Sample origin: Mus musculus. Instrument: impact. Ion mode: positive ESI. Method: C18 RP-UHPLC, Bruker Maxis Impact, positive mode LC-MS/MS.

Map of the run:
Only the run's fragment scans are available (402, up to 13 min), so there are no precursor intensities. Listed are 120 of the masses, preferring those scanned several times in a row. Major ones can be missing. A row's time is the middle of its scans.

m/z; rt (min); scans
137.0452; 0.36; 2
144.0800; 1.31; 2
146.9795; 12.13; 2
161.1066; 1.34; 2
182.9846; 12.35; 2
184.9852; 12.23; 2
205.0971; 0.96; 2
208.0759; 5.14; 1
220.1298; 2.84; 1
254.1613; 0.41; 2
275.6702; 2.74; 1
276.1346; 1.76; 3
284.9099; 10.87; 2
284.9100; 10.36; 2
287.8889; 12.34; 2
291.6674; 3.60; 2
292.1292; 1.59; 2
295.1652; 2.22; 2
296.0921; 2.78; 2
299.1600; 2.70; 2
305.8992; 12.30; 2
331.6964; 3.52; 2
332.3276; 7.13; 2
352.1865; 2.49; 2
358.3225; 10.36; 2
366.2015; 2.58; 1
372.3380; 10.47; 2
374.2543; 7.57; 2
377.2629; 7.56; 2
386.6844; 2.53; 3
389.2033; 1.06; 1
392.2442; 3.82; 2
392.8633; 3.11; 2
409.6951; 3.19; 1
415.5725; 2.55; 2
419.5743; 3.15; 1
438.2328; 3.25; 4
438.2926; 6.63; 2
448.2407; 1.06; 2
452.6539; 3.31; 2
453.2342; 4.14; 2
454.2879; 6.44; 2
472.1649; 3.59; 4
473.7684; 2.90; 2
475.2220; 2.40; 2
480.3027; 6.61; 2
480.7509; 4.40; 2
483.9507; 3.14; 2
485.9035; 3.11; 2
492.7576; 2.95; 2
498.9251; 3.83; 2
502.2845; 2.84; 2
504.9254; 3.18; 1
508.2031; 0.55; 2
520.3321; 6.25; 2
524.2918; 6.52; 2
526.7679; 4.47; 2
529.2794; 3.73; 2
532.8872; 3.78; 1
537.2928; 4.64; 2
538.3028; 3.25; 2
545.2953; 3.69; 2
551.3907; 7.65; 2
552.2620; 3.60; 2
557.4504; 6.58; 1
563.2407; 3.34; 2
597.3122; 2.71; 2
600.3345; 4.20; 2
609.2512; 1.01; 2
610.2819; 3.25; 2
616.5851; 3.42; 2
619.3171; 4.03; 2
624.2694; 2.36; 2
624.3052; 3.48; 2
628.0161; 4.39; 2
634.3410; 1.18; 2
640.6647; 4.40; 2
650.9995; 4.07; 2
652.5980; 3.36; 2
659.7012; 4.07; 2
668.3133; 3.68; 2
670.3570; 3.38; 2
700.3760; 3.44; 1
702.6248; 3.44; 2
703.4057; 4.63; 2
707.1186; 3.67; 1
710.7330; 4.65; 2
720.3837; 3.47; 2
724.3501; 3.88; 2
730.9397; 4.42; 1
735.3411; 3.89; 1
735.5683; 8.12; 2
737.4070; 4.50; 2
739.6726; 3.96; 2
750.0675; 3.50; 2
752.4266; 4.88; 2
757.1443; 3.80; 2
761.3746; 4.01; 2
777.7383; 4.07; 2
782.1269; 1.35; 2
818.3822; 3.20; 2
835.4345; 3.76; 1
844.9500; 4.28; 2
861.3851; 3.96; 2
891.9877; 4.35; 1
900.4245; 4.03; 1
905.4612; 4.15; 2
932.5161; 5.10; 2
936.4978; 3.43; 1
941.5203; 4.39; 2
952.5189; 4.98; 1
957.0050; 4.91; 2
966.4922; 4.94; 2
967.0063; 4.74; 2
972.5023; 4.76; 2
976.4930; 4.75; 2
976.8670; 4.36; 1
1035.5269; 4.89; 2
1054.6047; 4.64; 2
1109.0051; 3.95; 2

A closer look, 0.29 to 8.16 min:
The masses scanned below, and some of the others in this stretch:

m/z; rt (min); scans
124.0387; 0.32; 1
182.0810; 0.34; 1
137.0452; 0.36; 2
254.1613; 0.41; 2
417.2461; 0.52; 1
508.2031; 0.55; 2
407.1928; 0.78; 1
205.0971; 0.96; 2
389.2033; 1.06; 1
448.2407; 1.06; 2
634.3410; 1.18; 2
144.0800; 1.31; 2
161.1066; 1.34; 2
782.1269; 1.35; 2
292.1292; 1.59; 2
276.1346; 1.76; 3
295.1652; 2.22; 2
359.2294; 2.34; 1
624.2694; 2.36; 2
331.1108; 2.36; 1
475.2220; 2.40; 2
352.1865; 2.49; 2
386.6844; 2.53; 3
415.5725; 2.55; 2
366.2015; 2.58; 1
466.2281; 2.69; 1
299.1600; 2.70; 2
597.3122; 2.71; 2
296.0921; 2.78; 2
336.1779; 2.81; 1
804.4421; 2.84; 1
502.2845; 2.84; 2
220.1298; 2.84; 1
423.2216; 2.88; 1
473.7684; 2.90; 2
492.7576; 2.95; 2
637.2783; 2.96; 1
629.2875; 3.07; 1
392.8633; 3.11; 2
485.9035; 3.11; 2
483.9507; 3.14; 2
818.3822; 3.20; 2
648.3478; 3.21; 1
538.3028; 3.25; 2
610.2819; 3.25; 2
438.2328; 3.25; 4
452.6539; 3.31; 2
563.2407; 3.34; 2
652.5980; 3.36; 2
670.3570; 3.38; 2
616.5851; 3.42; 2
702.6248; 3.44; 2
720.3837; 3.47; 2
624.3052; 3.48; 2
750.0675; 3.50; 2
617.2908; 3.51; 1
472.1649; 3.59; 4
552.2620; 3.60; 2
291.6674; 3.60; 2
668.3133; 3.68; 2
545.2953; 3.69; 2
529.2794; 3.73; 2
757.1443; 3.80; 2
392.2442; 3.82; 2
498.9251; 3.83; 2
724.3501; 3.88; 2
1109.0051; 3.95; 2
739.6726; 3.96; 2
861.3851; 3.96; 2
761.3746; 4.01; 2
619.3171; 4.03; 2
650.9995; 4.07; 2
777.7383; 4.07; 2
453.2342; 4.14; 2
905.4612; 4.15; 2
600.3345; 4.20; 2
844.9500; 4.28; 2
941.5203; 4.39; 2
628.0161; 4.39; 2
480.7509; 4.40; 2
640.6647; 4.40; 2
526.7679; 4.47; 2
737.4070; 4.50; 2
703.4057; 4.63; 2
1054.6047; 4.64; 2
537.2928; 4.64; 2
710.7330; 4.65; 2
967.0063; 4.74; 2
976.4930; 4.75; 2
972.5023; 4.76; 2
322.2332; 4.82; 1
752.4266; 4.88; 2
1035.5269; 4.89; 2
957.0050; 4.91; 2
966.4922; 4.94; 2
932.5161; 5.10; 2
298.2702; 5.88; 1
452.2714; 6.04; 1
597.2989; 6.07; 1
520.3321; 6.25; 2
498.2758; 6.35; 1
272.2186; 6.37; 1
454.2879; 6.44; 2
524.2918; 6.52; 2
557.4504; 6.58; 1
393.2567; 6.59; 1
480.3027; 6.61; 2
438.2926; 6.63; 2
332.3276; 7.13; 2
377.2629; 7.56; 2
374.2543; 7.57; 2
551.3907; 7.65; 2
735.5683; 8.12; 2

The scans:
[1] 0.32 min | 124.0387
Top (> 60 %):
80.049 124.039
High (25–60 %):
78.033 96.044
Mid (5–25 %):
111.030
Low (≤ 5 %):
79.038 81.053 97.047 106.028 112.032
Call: Likely nicotinic acid, O=C(O)c1cccnc1 (C6H5NO2, [M+H]+). Likely class: Pyridines and derivatives.
Ranked candidates for C6H5NO2 [M+H]+: nicotinic acid, O=C(O)c1cccnc1, p=0.89; none of these, p=0.11
Fragment ions: 124.039: precursor; 106.028: C6H4NO+ (H2O lost); 96.044: C5H6NO+ (CO lost); 80.049: C5H6N+ (CO2 lost); 78.033: C5H4N+ (CH2O2 lost)

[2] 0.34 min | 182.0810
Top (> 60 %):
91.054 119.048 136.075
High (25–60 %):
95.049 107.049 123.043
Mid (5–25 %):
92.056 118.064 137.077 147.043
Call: Likely Tyrosine, NC(Cc1ccc(O)cc1)C(=O)O (C9H11NO3, [M+H]+).
Ranked candidates for C9H11NO3 [M+H]+: Tyrosine, NC(Cc1ccc(O)cc1)C(=O)O, p=0.90; none of these, p=0.10
Fragment ions: 147.043: C9H7O2+ (H2O + NH3 lost); 136.075: C8H10NO+ tyrosine immonium; 123.043: C7H7O2+ (C2H5NO lost); 119.048: C8H7O+ (CH5NO2 lost); 118.064: C8H8N+ (CH2O2 + H2O lost); 107.049: C7H7O+ hydroxybenzyl; 95.049: C6H7O+ (*c1ccc(O)cc1); 91.054: C7H7+ benzyl/tropylium

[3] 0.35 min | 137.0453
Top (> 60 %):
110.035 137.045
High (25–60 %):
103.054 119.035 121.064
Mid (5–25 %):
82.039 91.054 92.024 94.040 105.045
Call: Likely Hypoxanthine, Oc1ncnc2nc[nH]c12 (C5H4N4O, [M+H]+).
Ranked candidates for C5H4N4O [M+H]+: Hypoxanthine, Oc1ncnc2nc[nH]c12, p=0.82; Allopurinol, Oc1ncnc2n[nH]cc12, p=0.05; none of these, p=0.13
Fragment ions: 137.045: precursor; 119.035: C5H3N4+ (H2O lost); 110.035: C4H4N3O+ (HCN lost); 94.040: C4H4N3+ (HNCO lost); 92.024: C4H2N3+ (CH3NO lost); 82.039: C3H4N3+ (C2HNO lost)

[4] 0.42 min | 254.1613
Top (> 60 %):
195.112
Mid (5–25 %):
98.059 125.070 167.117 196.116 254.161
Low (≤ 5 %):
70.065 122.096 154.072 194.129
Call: Tentatively Verpacamide A, NC(N)=NCCCC1NC(=O)C2CCCN2C1=O or a related isomer (C11H19N5O2, [M+H]+).
Fragment ions: 254.161: precursor; 195.112: C10H15N2O2+ (CH5N3 lost); 194.129: C10H16N3O+ (CH4N2O lost); 167.117: C9H15N2O+ (C2H5N3O lost); 125.070: C6H9N2O+ (C5H11N3O lost); 98.059: C5H8NO+ (C6H12N4O lost)

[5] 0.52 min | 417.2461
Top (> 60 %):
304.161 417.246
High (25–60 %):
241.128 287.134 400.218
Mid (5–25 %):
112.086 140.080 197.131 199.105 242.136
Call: Tentatively Arg-Glu-Ile, CCC(C)C(NC(=O)C(CCC(=O)O)NC(=O)C(N)CCCN=C(N)N)C(=O)O or a related isomer (C17H32N6O6, [M+H]+).
Ranked candidates for C17H32N6O6 [M+H]+: Arg-Glu-Ile, CCC(C)C(NC(=O)C(CCC(=O)O)NC(=O)C(N)CCCN=C(N)N)C(=O)O, p=0.16; Arg-Glu-Leu, CC(C)CC(NC(=O)C(CCC(=O)O)NC(=O)C(N)CCCN=C(N)N)C(=O)O, p=0.10; none of these, p=0.74
Fragment ions: 417.246: precursor; 400.218: C17H30N5O6+ (NH3 lost); 241.128: C10H17N4O3+ (C7H16N2O3 lost); 140.080: C6H10N3O+; 112.086: C5H10N3+

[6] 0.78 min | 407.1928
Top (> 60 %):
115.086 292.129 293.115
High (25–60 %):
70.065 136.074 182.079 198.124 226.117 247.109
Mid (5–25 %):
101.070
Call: [M+H]+ of C19H26N4O6; probably Pro-Gln-Tyr, NC(=O)CCC(NC(=O)C1CCCN1)C(=O)NC(Cc1ccc(O)cc1)C(=O)O or a near isomer. Likely class: Polypeptides.
Fragment ions: 292.129: C14H18N3O4+ (C5H9NO2 lost); 226.117: C10H16N3O3+ (C9H11NO3 lost); 198.124: C9H16N3O2+; 182.079: C9H12NO3+; 136.074: C8H10NO+; 115.086: C5H11N2O+; 101.070: C4H9N2O+; 70.065: C4H8N+

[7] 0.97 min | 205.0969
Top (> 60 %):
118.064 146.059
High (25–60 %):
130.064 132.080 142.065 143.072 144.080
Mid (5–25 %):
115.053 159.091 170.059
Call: Likely Tryptophan, NC(Cc1c[nH]c2ccccc12)C(=O)O (C11H12N2O2, [M+H]+).
Ranked candidates for C11H12N2O2 [M+H]+: Tryptophan, NC(Cc1c[nH]c2ccccc12)C(=O)O, p=0.72; none of these, p=0.28
Fragment ions: 170.059: C11H8NO+ (H2O + NH3 lost); 159.091: C10H11N2+ tryptophan immonium; 146.059: C9H8NO+ (C2H5NO lost); 144.080: C10H10N+ (CH3NO2 lost); 142.065: C10H8N+ (CH5NO2 lost); 132.080: C9H10N+ (*Cc1c[nH]c2ccccc12); 130.064: C9H8N+ indolylmethyl (quinolinium); 118.064: C8H8N+ (*c1c[nH]c2ccccc12); 115.053: C9H7+ (C2H6N2O2 lost)

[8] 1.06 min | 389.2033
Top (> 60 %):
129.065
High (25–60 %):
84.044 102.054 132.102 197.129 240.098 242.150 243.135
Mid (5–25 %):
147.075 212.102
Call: Tentatively Glu-Gln-Leu, CC(C)CC(NC(=O)C(CCC(N)=O)NC(=O)C(N)CCC(=O)O)C(=O)O or a related isomer (C16H28N4O7, [M+H]+).
Ranked candidates for C16H28N4O7 [M+H]+: Glu-Gln-Leu, CC(C)CC(NC(=O)C(CCC(N)=O)NC(=O)C(N)CCC(=O)O)C(=O)O, p=0.24; Glu-Gln-Ile, CCC(C)C(NC(=O)C(CCC(N)=O)NC(=O)C(N)CCC(=O)O)C(=O)O, p=0.06; Gln-Glu-Leu, CC(C)CC(NC(=O)C(CCC(=O)O)NC(=O)C(N)CCC(N)=O)C(=O)O, p=0.03; none of these, p=0.67
Fragment ions: 242.150: C11H20N3O3+ (C5H9NO4 lost); 212.102: C9H14N3O3+ (C7H15NO4 lost); 197.129: C10H17N2O2+ (C6H12N2O5 lost); 147.075: C5H11N2O3+; 132.102: C6H14NO2+; 129.065: C5H9N2O2+; 102.054: C4H8NO2+; 84.044: C4H6NO+

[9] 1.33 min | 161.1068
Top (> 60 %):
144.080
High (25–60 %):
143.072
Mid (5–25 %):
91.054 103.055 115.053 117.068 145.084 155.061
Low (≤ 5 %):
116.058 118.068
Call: Likely Tryptamine, NCCc1c[nH]c2ccccc12 (C10H12N2, [M+H]+). Likely class: Indoles and derivatives.
Ranked candidates for C10H12N2 [M+H]+: Tryptamine, NCCc1c[nH]c2ccccc12, p=0.83; none of these, p=0.17
Fragment ions: 144.080: C10H10N+ (NH3 lost); 117.068: C9H9+ (CH4N2 lost); 115.053: C9H7+ (CH6N2 lost); 103.055: C8H7+ (C2H6N2 lost); 91.054: C7H7+ (C3H6N2 lost)

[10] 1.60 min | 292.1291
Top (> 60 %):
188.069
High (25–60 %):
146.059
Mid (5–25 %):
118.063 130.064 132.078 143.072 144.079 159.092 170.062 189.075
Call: Tentatively NC(CO)C(=O)NC(Cc1c[nH]c2ccccc12)C(=O)O or a related isomer (C14H17N3O4, [M+H]+).
Fragment ions: 188.069: C11H10NO2+ (C3H8N2O2 lost); 159.092: C10H11N2+ (C4H7NO4 lost); 146.059: C9H8NO+ (C5H10N2O3 lost); 144.079: C10H10N+ (C4H8N2O4 lost); 130.064: C9H8N+ (C5H10N2O4 lost); 118.063: C8H8N+ (C6H10N2O4 lost)

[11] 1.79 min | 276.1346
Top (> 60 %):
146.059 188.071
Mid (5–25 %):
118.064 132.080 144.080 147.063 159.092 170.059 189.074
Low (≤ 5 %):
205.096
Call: [M+H]+ of C14H17N3O3; probably Alanyl-tryptophan, CC(N)C(=O)NC(Cc1c[nH]c2ccccc12)C(=O)O or a near isomer.
Fragment ions: 205.096: C11H13N2O2+ (C3H5NO lost); 188.071: C11H10NO2+ (C3H8N2O lost); 170.059: C11H8NO+ (C3H10N2O2 lost); 159.092: C10H11N2+ (C4H7NO3 lost); 146.059: C9H8NO+ (C5H10N2O2 lost); 144.080: C10H10N+ (C4H8N2O3 lost); 132.080: C9H10N+ (C5H8N2O3 lost); 118.064: C8H8N+ (C6H10N2O3 lost)

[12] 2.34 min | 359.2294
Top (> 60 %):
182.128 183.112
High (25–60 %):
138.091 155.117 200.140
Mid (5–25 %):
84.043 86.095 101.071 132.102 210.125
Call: Tentatively Gln-Val-Leu, CC(C)CC(NC(=O)C(NC(=O)C(N)CCC(N)=O)C(C)C)C(=O)O or a related isomer (C16H30N4O5, [M+H]+). Likely class: Carboxylic acids and derivatives.
Ranked candidates for C16H30N4O5 [M+H]+: Gln-Val-Leu, CC(C)CC(NC(=O)C(NC(=O)C(N)CCC(N)=O)C(C)C)C(=O)O, p=0.37; Gln-Val-Ile, CCC(C)C(NC(=O)C(NC(=O)C(N)CCC(N)=O)C(C)C)C(=O)O, p=0.11; none of these, p=0.52
Fragment ions: 210.125: C15H16N+; 183.112: C9H15N2O2+ (C7H16N2O3 lost); 182.128: C9H16N3O+ (C7H15NO4 lost); 155.117: C8H15N2O+; 138.091: C8H12NO+; 132.102: C6H14NO2+; 101.071: C4H9N2O+; 86.095: C5H12N+; 84.043: C4H6NO+

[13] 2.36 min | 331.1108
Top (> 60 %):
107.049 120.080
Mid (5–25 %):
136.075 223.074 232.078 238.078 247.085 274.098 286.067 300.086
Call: Likely formula C17H18N2O3S ([M+H]+, ion C17H19N2O3S+).
Fragment ions: 247.085: C16H11N2O+; 232.078: C13H14NOS+ (C4H5NO2 lost); 223.074: C15H11O2+ (C2H8N2OS lost); 136.075: C8H10NO+ (C9H9NO2S lost); 120.080: C8H10N+; 107.049: C7H7O+

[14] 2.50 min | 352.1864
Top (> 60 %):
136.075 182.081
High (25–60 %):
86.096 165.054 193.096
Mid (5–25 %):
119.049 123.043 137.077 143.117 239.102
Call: Tentatively Leu-Gly-Tyr, CC(C)CC(N)C(=O)NCC(=O)NC(Cc1ccc(O)cc1)C(=O)O or a related isomer (C17H25N3O5, [M+H]+).
Fragment ions: 193.096: C10H13N2O2+ (C7H13NO3 lost); 182.081: C9H12NO3+ (C8H14N2O2 lost); 165.054: C9H9O3+ (C8H17N3O2 lost); 143.117: C7H15N2O+; 136.075: C8H10NO+; 123.043: C7H7O2+; 119.049: C8H7O+; 86.096: C5H12N+

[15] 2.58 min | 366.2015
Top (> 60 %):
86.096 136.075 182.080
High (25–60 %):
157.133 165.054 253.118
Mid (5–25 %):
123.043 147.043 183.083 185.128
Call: Likely formula C18H27N3O5 ([M+H]+, ion C18H28N3O5+).
Ranked candidates for C18H27N3O5 [M+H]+: Ile-Ala-Tyr, CCC(C)C(N)C(=O)NC(C)C(=O)NC(Cc1ccc(O)cc1)C(=O)O, p=0.07; Leu-Ala-Tyr, CC(C)CC(N)C(=O)NC(C)C(=O)NC(Cc1ccc(O)cc1)C(=O)O, p=0.06; none of these, p=0.87
Fragment ions: 253.118: C12H17N2O4+ (C6H11NO lost); 185.128: C9H17N2O2+ (C9H11NO3 lost); 182.080: C9H12NO3+ (C9H16N2O2 lost); 165.054: C9H9O3+; 157.133: C8H17N2O+; 147.043: C9H7O2+; 136.075: C8H10NO+; 123.043: C7H7O2+; 86.096: C5H12N+

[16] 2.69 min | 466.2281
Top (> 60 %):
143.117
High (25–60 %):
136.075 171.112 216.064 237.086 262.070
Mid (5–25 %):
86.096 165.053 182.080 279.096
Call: Likely formula C21H31N5O7 ([M+H]+, ion C21H32N5O7+). Likely class: Polypeptides. This scan alone may not settle the call.
Ranked candidates for C21H31N5O7 [M+H]+: CC(C)CC(NC(=O)CN)C(=O)NC(CC(N)=O)C(=O)NC(Cc1ccc(O)cc1)C(=O)O (in silico), p=0.14; CCC(C)C(NC(=O)CN)C(=O)NC(CC(N)=O)C(=O)NC(Cc1ccc(O)cc1)C(=O)O (in silico), p=0.03; none of these, p=0.83
Fragment ions: 279.096: C13H15N2O5+ (C8H17N3O2 lost); 262.070: C13H12NO5+; 237.086: C11H13N2O4+; 216.064: C12H10NO3+; 182.080: C9H12NO3+; 171.112: C8H15N2O2+; 165.053: C9H9O3+; 143.117: C7H15N2O+; 136.075: C8H10NO+; 86.096: C5H12N+

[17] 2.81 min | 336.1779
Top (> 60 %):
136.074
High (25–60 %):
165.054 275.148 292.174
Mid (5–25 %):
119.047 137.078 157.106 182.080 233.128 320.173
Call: Likely formula C18H25NO5 ([M+H]+, ion C18H26NO5+).
Fragment ions: 182.080: C9H12NO3+ (C9H14O2 lost); 165.054: C9H9O3+ (C9H17NO2 lost); 136.074: C8H10NO+; 119.047: C8H7O+

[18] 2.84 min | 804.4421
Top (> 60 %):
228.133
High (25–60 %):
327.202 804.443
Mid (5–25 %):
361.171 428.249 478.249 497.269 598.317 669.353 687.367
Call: Likely formula C34H61N9O13 ([M+H]+, ion C34H62N9O13+).
Ranked candidates for C34H61N9O13 [M+H]+: CC(NC(=O)C(NC(=O)C(CO)NC(=O)C(NC(=O)C(NC(=O)C(CCC(N)=O)NC(=O)C(N)C(C)C)C(C)C)C(C)O)C(C)O)C(=O)NC(C(=O)O)C(C)C (in silico), p=0.13; none of these, p=0.87
Fragment ions: 804.443: precursor; 228.133: C10H18N3O3+

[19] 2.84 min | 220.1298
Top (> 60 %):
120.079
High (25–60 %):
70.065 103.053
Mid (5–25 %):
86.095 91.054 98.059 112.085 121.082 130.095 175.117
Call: Ion formula probably C8H18N3O4+. Possibly formed in the source.

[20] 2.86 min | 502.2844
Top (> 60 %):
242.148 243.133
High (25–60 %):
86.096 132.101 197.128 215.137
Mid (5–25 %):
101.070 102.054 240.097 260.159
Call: Ion formula probably C22H40N5O8+. This scan alone may not settle the call.
Fragment ions: 260.159: C11H22N3O4+; 243.133: C11H19N2O4+; 242.148: C11H20N3O3+; 240.097: C10H14N3O4+; 215.137: C10H19N2O3+; 197.128: C10H17N2O2+; 132.101: C6H14NO2+; 102.054: C4H8NO2+; 101.070: C4H9N2O+; 86.096: C5H12N+

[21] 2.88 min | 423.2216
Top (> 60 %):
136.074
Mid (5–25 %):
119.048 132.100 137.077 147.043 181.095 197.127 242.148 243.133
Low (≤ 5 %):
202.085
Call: Ion formula probably C20H31N4O6+. This scan alone may not settle the call.
Ranked candidates for C20H30N4O6 [M+H]+: NCCCCN(CCCN)C(=O)C(Cc1ccc(O)cc1)NC(=O)C1OC1C(=O)O, p=0.10; Tyr-Gln-Leu, CC(C)CC(NC(=O)C(CCC(N)=O)NC(=O)C(N)Cc1ccc(O)cc1)C(=O)O, p=0.07; Gln-Tyr-Ile, CCC(C)C(NC(=O)C(Cc1ccc(O)cc1)NC(=O)C(N)CCC(N)=O)C(=O)O, p=0.03; none of these, p=0.80
Fragment ions: 243.133: C11H19N2O4+ (C9H12N2O2 lost); 242.148: C11H20N3O3+ (C9H11NO3 lost); 202.085: C12H12NO2+; 197.127: C10H17N2O2+; 181.095: C9H13N2O2+; 147.043: C9H7O2+; 136.074: C8H10NO+; 132.100: C6H14NO2+; 119.048: C8H7O+

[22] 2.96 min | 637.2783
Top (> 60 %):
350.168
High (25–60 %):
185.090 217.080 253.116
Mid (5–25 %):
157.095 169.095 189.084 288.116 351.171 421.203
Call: Likely formula C28H40N6O11 ([M+H]+, ion C28H41N6O11+). This scan alone may not settle the call.
Fragment ions: 185.090: C8H13N2O3+; 169.095: C8H13N2O2+; 157.095: C7H13N2O2+

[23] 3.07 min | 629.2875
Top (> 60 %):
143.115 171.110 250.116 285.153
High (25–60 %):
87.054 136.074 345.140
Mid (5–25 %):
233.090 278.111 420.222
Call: Likely formula C30H40N6O9 ([M+H]+, ion C30H41N6O9+). This scan alone may not settle the call.
Ranked candidates for C30H40N6O9 [M+H]+: CC(C)CC(NC(=O)CN)C(=O)NC(CC(N)=O)C(=O)NC(Cc1ccc(O)cc1)C(=O)NC(Cc1ccc(O)cc1)C(=O)O (in silico), p=0.10; none of these, p=0.90
Fragment ions: 233.090: C12H13N2O3+; 136.074: C8H10NO+; 87.054: C3H7N2O+

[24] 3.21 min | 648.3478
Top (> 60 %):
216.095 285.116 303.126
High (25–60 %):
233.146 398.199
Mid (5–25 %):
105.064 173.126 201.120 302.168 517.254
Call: Likely formula C27H49N7O11 ([M+H]+, ion C27H50N7O11+).
Fragment ions: 517.254: C21H37N6O9+ (C6H13NO2 lost); 233.146: C10H21N2O4+

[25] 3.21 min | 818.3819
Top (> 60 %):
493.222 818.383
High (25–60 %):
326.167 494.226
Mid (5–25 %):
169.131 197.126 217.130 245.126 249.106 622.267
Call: Likely formula C38H55N7O13 ([M+H]+, ion C38H56N7O13+). This scan alone may not settle the call.
Ranked candidates for C38H55N7O13 [M+H]+: CC(C)C(NC(=O)C1CCCN1)C(=O)NC(CCC(=O)O)C(=O)N1CCCC1C(=O)NC(Cc1ccccc1)C(=O)NC(C(=O)NC(CCC(=O)O)C(=O)O)C(C)O (in silico), p=0.14; none of these, p=0.86

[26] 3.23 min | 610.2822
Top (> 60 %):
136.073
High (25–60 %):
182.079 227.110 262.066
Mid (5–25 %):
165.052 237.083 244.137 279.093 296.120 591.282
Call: Tentatively CC(C)C(NC(=O)C1CCCN1)C(=O)NC(CCC(=O)O)C(=O)N1CCCC1C(=O)NC(Cc1ccccc1)C(=O)O or a related isomer (C29H41N5O8, [M+Na]+). This ion alone may not settle the call.
Fragment ions: 136.073: C6H11NNaO+

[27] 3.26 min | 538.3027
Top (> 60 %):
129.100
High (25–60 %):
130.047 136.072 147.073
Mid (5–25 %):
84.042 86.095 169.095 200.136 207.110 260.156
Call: Ion formula probably C24H40N7O7+.
Fragment ions: 169.095: C8H13N2O2+; 86.095: C5H12N+

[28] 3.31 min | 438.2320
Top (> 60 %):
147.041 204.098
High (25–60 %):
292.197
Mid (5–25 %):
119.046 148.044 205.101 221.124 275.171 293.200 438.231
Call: Likely Dicoumaroyl Spermidine, O=C(C=Cc1ccc(O)cc1)NCCCCNCCCNC(=O)C=Cc1ccc(O)cc1 (C25H31N3O4, [M+H]+). Likely class: Benzene and substituted derivatives.
Ranked candidates for C25H31N3O4 [M+H]+: Dicoumaroyl Spermidine, O=C(C=Cc1ccc(O)cc1)NCCCCNCCCNC(=O)C=Cc1ccc(O)cc1, p=0.74; O=C1CC(c2ccc(O)cc2)NCCCN(C(=O)C=Cc2ccc(O)cc2)CCCCN1, p=0.07; none of these, p=0.19
Fragment ions: 438.231: precursor; 292.197: C16H26N3O2+ (C9H6O2 lost); 275.171: C16H23N2O2+ (C9H9NO2 lost)

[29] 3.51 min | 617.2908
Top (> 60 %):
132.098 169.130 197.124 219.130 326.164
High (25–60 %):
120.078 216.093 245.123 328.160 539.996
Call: Ion formula probably C29H41N6O9+. The call may need more than this one scan.
Fragment ions: 245.123: C9H17N4O4+; 197.124: C5H17N4O4+

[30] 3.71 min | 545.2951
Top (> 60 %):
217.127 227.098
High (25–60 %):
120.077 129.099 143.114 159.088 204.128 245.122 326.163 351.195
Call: Ion formula probably C28H41N4O7+. This ion alone may not settle the call.
Fragment ions: 351.195: C23H27O3+ (C5H14N4O4 lost); 245.122: C9H17N4O4+; 227.098: C5H15N4O6+; 217.127: C8H17N4O3+

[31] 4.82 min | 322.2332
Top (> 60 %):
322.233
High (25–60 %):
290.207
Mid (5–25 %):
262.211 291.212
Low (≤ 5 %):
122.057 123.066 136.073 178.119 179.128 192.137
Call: Ion formula probably C19H32NO3+. This scan alone may not settle the call.
Fragment ions: 322.233: precursor; 290.207: C18H28NO2+ (CH4O lost); 192.137: C12H18NO+ (C7H14O2 lost); 136.073: C8H10NO+ (C11H22O2 lost)

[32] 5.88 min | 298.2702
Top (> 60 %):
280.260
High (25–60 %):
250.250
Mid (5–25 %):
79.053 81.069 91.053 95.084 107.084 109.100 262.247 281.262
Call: Ion formula probably C18H36NO2+. This ion alone may not settle the call.
Fragment ions: 280.260: C18H34NO+ (H2O lost); 250.250: C17H32N+ (CH4O2 lost); 109.100: C8H13+ (C10H23NO2 lost); 107.084: C8H11+; 95.084: C7H11+; 91.053: C7H7+; 81.069: C6H9+; 79.053: C6H7+

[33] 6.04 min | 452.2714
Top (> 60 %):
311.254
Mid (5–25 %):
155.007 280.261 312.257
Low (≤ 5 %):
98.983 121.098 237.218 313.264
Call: Ion formula probably C21H43NO7P+. This scan alone may not settle the call.
Fragment ions: 311.254: C19H35O3+ (C2H8NO4P lost); 280.261: C18H34NO+ (C3H9O6P lost); 98.983: H4O4P+

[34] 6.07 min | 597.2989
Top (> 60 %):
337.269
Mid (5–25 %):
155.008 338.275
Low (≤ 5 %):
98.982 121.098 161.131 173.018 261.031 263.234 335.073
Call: A weak lead: LPI 18:2, C27H49O12P, [M+H]+.
Fragment ions: 337.269: C21H37O3+; 335.073: C9H20O11P+; 263.234: C18H31O+; 155.008: C3H8O5P+

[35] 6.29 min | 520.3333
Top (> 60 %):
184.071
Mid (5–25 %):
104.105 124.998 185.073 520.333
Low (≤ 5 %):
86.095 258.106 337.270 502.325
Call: A weak lead: LPC 18:2, C26H50NO7P, [M+H]+.
Fragment ions: 520.333: precursor; 184.071: C5H15NO4P+; 124.998: C2H6O4P+; 104.105: C5H14NO+; 86.095: C5H12N+

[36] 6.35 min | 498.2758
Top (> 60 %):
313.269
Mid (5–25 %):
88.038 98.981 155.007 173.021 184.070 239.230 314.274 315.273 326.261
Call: Probably LPS 16:0, C22H44NO9P, as [M+H]+.
Fragment ions: 313.269: C19H37O3+ (C3H8NO6P lost); 184.070: C5H15NO4P+; 88.038: C3H6NO2+

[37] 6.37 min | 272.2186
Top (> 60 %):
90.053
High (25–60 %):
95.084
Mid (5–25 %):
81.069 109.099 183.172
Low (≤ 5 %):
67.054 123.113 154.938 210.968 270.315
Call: Tentatively 2-(dodecanoylamino)propanoic acid, CCCCCCCCCCCC(=O)NC(C)C(=O)O or a related isomer (C15H29NO3, [M+H]+). This scan alone may not settle the call.
Ranked candidates for C15H29NO3 [M+H]+: 2-(dodecanoylamino)propanoic acid, CCCCCCCCCCCC(=O)NC(C)C(=O)O, p=0.29; N-Dodecanoyl-N-methylglycine, CCCCCCCCCCCC(=O)N(C)CC(=O)O, p=0.12; none of these, p=0.59
Fragment ions: 183.172: C12H23O+ (C3H7NO2 lost); 109.099: C8H13+ (C7H17NO3 lost); 95.084: C7H11+ (C8H19NO3 lost); 90.053: C3H8NO2+ (C12H22O lost); 81.069: C6H9+ (C9H21NO3 lost)

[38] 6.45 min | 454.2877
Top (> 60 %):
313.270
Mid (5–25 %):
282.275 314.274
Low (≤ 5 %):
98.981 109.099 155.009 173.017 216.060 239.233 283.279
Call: Likely formula C21H44NO7P ([M+H]+, ion C21H45NO7P+). This scan alone may not settle the call.
Fragment ions: 313.270: C19H37O3+ (C2H8NO4P lost); 282.275: C18H36NO+ (C3H9O6P lost)

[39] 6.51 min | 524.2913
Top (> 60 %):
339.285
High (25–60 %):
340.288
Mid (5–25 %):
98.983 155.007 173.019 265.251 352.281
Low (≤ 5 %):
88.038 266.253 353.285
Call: Probably LPS 18:1, C24H46NO9P, as [M+H]+. This scan alone may not settle the call.
Fragment ions: 352.281: C21H38NO3+ (C3H9O6P lost); 339.285: C21H39O3+ (C3H8NO6P lost); 265.251: C18H33O+; 173.019: C3H10O6P+; 98.983: H4O4P+; 88.038: C3H6NO2+

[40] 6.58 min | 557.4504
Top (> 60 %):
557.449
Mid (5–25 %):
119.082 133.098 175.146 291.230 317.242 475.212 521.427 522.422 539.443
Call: Ion formula probably C36H61O4+. This ion alone may not settle the call.
Fragment ions: 557.449: precursor; 539.443: C36H59O3+ (H2O lost); 521.427: C36H57O2+ (2 H2O lost); 317.242: C21H33O2+; 291.230: C19H31O2+; 175.146: C13H19+

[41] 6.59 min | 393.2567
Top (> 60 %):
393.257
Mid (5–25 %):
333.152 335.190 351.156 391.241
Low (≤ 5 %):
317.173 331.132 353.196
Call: Ion formula probably C21H38NaO5+. This scan alone may not settle the call.

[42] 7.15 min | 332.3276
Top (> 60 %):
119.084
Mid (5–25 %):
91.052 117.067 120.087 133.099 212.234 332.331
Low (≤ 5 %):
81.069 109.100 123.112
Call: Ion formula probably C23H42N+.
Fragment ions: 332.331: precursor; 212.234: C14H30N+ (C9H12 lost); 133.099: C10H13+ (C13H29N lost); 119.084: C9H11+; 109.100: C8H13+; 91.052: C7H7+; 81.069: C6H9+

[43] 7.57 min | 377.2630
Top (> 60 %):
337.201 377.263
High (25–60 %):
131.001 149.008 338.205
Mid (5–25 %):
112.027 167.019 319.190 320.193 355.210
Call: Composition C21H38NaO4+; not identified further. This ion alone may not settle the call. Much of the strong signal is not assigned to this ion.

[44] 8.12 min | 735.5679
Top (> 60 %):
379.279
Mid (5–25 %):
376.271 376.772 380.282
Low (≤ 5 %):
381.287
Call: Ion formula probably C42H80NaO8+. This scan alone may not settle the call.

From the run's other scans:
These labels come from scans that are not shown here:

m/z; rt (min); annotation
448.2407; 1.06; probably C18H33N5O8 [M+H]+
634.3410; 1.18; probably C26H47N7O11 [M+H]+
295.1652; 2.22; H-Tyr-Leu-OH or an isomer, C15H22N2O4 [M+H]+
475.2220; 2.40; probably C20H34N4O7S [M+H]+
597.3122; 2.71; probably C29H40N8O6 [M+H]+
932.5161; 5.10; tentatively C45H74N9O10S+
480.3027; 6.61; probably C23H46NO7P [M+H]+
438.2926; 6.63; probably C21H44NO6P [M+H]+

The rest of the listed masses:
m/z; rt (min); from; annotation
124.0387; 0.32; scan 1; likely nicotinic acid, C6H5NO2 [M+H]+
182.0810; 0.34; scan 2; likely Tyrosine, C9H11NO3 [M+H]+
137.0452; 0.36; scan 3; likely Hypoxanthine, C5H4N4O [M+H]+
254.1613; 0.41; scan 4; tentatively Verpacamide A or an isomer, C11H19N5O2 [M+H]+
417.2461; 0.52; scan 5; tentatively Arg-Glu-Ile or an isomer, C17H32N6O6 [M+H]+
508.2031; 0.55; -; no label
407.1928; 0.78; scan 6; likely Pro-Gln-Tyr or an isomer, C19H26N4O6 [M+H]+
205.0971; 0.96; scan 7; likely Tryptophan, C11H12N2O2 [M+H]+
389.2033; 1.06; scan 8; tentatively Glu-Gln-Leu or an isomer, C16H28N4O7 [M+H]+
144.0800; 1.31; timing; probably [M+H-NH3]+ of the molecule that gives 161.1066 (likely Tryptamine)
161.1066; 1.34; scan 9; likely Tryptamine, C10H12N2 [M+H]+
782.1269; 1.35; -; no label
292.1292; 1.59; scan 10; tentatively NC(CO)C(=O)NC(Cc1c[nH]c2ccccc12)C(=O)O or an isomer, C14H17N3O4 [M+H]+
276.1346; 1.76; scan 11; likely Alanyl-tryptophan or an isomer, C14H17N3O3 [M+H]+
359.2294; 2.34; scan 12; tentatively Gln-Val-Leu or an isomer, C16H30N4O5 [M+H]+
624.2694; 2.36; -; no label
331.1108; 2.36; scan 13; probably C17H18N2O3S [M+H]+
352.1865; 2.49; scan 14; tentatively Leu-Gly-Tyr or an isomer, C17H25N3O5 [M+H]+
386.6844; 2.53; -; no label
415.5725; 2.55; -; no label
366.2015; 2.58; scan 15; probably C18H27N3O5 [M+H]+
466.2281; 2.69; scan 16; probably C21H31N5O7 [M+H]+
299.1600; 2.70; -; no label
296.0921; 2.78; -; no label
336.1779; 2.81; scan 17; probably C18H25NO5 [M+H]+
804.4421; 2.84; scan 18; probably C34H61N9O13 [M+H]+
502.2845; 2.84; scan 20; tentatively C22H40N5O8+
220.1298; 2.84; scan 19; tentatively C8H18N3O4+
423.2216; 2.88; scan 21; tentatively C20H31N4O6+
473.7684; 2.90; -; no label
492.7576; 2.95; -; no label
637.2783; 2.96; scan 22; probably C28H40N6O11 [M+H]+
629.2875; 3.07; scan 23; probably C30H40N6O9 [M+H]+
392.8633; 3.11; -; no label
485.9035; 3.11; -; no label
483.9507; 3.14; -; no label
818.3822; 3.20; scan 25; probably C38H55N7O13 [M+H]+
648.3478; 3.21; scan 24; probably C27H49N7O11 [M+H]+
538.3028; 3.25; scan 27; tentatively C24H40N7O7+
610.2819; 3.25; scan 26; tentatively CC(C)C(NC(=O)C1CCCN1)C(=O)NC(CCC(=O)O)C(=O)N1CCCC1C(=O)NC(Cc1ccccc1)C(=O)O or an isomer, C29H41N5O8 [M+Na]+
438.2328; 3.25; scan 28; likely Dicoumaroyl Spermidine, C25H31N3O4 [M+H]+
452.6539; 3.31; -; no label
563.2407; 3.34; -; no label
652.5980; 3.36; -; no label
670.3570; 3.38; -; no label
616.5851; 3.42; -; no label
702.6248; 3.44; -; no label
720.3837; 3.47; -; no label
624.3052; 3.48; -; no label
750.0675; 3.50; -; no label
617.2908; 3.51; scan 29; tentatively C29H41N6O9+
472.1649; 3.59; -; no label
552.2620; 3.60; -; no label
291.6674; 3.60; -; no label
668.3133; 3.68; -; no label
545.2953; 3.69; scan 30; tentatively C28H41N4O7+
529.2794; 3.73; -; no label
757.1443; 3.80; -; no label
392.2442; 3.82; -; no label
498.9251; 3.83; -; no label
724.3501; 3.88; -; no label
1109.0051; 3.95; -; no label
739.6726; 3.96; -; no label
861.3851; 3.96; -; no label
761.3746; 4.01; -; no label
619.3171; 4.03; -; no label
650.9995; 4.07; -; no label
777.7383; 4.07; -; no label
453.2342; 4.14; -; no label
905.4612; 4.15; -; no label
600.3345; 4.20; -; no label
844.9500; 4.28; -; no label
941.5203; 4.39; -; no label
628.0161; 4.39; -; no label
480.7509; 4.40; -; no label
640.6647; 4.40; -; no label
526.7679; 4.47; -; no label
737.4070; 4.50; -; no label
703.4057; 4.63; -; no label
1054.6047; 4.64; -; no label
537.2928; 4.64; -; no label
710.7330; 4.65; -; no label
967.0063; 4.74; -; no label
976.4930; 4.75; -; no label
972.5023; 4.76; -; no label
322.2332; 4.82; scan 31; tentatively C19H32NO3+
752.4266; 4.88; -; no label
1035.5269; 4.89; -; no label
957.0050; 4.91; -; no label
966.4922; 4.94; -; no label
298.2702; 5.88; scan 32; tentatively C18H36NO2+
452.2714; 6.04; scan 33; tentatively C21H43NO7P+
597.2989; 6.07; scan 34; tentatively LPI 18:2, C27H49O12P [M+H]+
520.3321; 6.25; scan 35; tentatively LPC 18:2, C26H50NO7P [M+H]+
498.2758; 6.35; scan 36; likely LPS 16:0, C22H44NO9P [M+H]+
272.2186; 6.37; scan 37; tentatively 2-(dodecanoylamino)propanoic acid or an isomer, C15H29NO3 [M+H]+
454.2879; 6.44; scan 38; probably C21H44NO7P [M+H]+
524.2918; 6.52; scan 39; likely LPS 18:1, C24H46NO9P [M+H]+
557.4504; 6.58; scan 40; tentatively C36H61O4+
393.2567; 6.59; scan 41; tentatively C21H38NaO5+
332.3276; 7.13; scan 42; tentatively C23H42N+
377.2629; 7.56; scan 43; probably C21H38NaO4+ (the spectrum may be mixed)
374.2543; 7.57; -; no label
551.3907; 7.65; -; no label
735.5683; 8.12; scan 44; tentatively C42H80NaO8+

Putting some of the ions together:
- At 1.34 min, 2 masses probably come from one molecule, likely Tryptamine (C10H12N2): 161.1066 [M+H]+ and 144.0800 [M+H-NH3]+.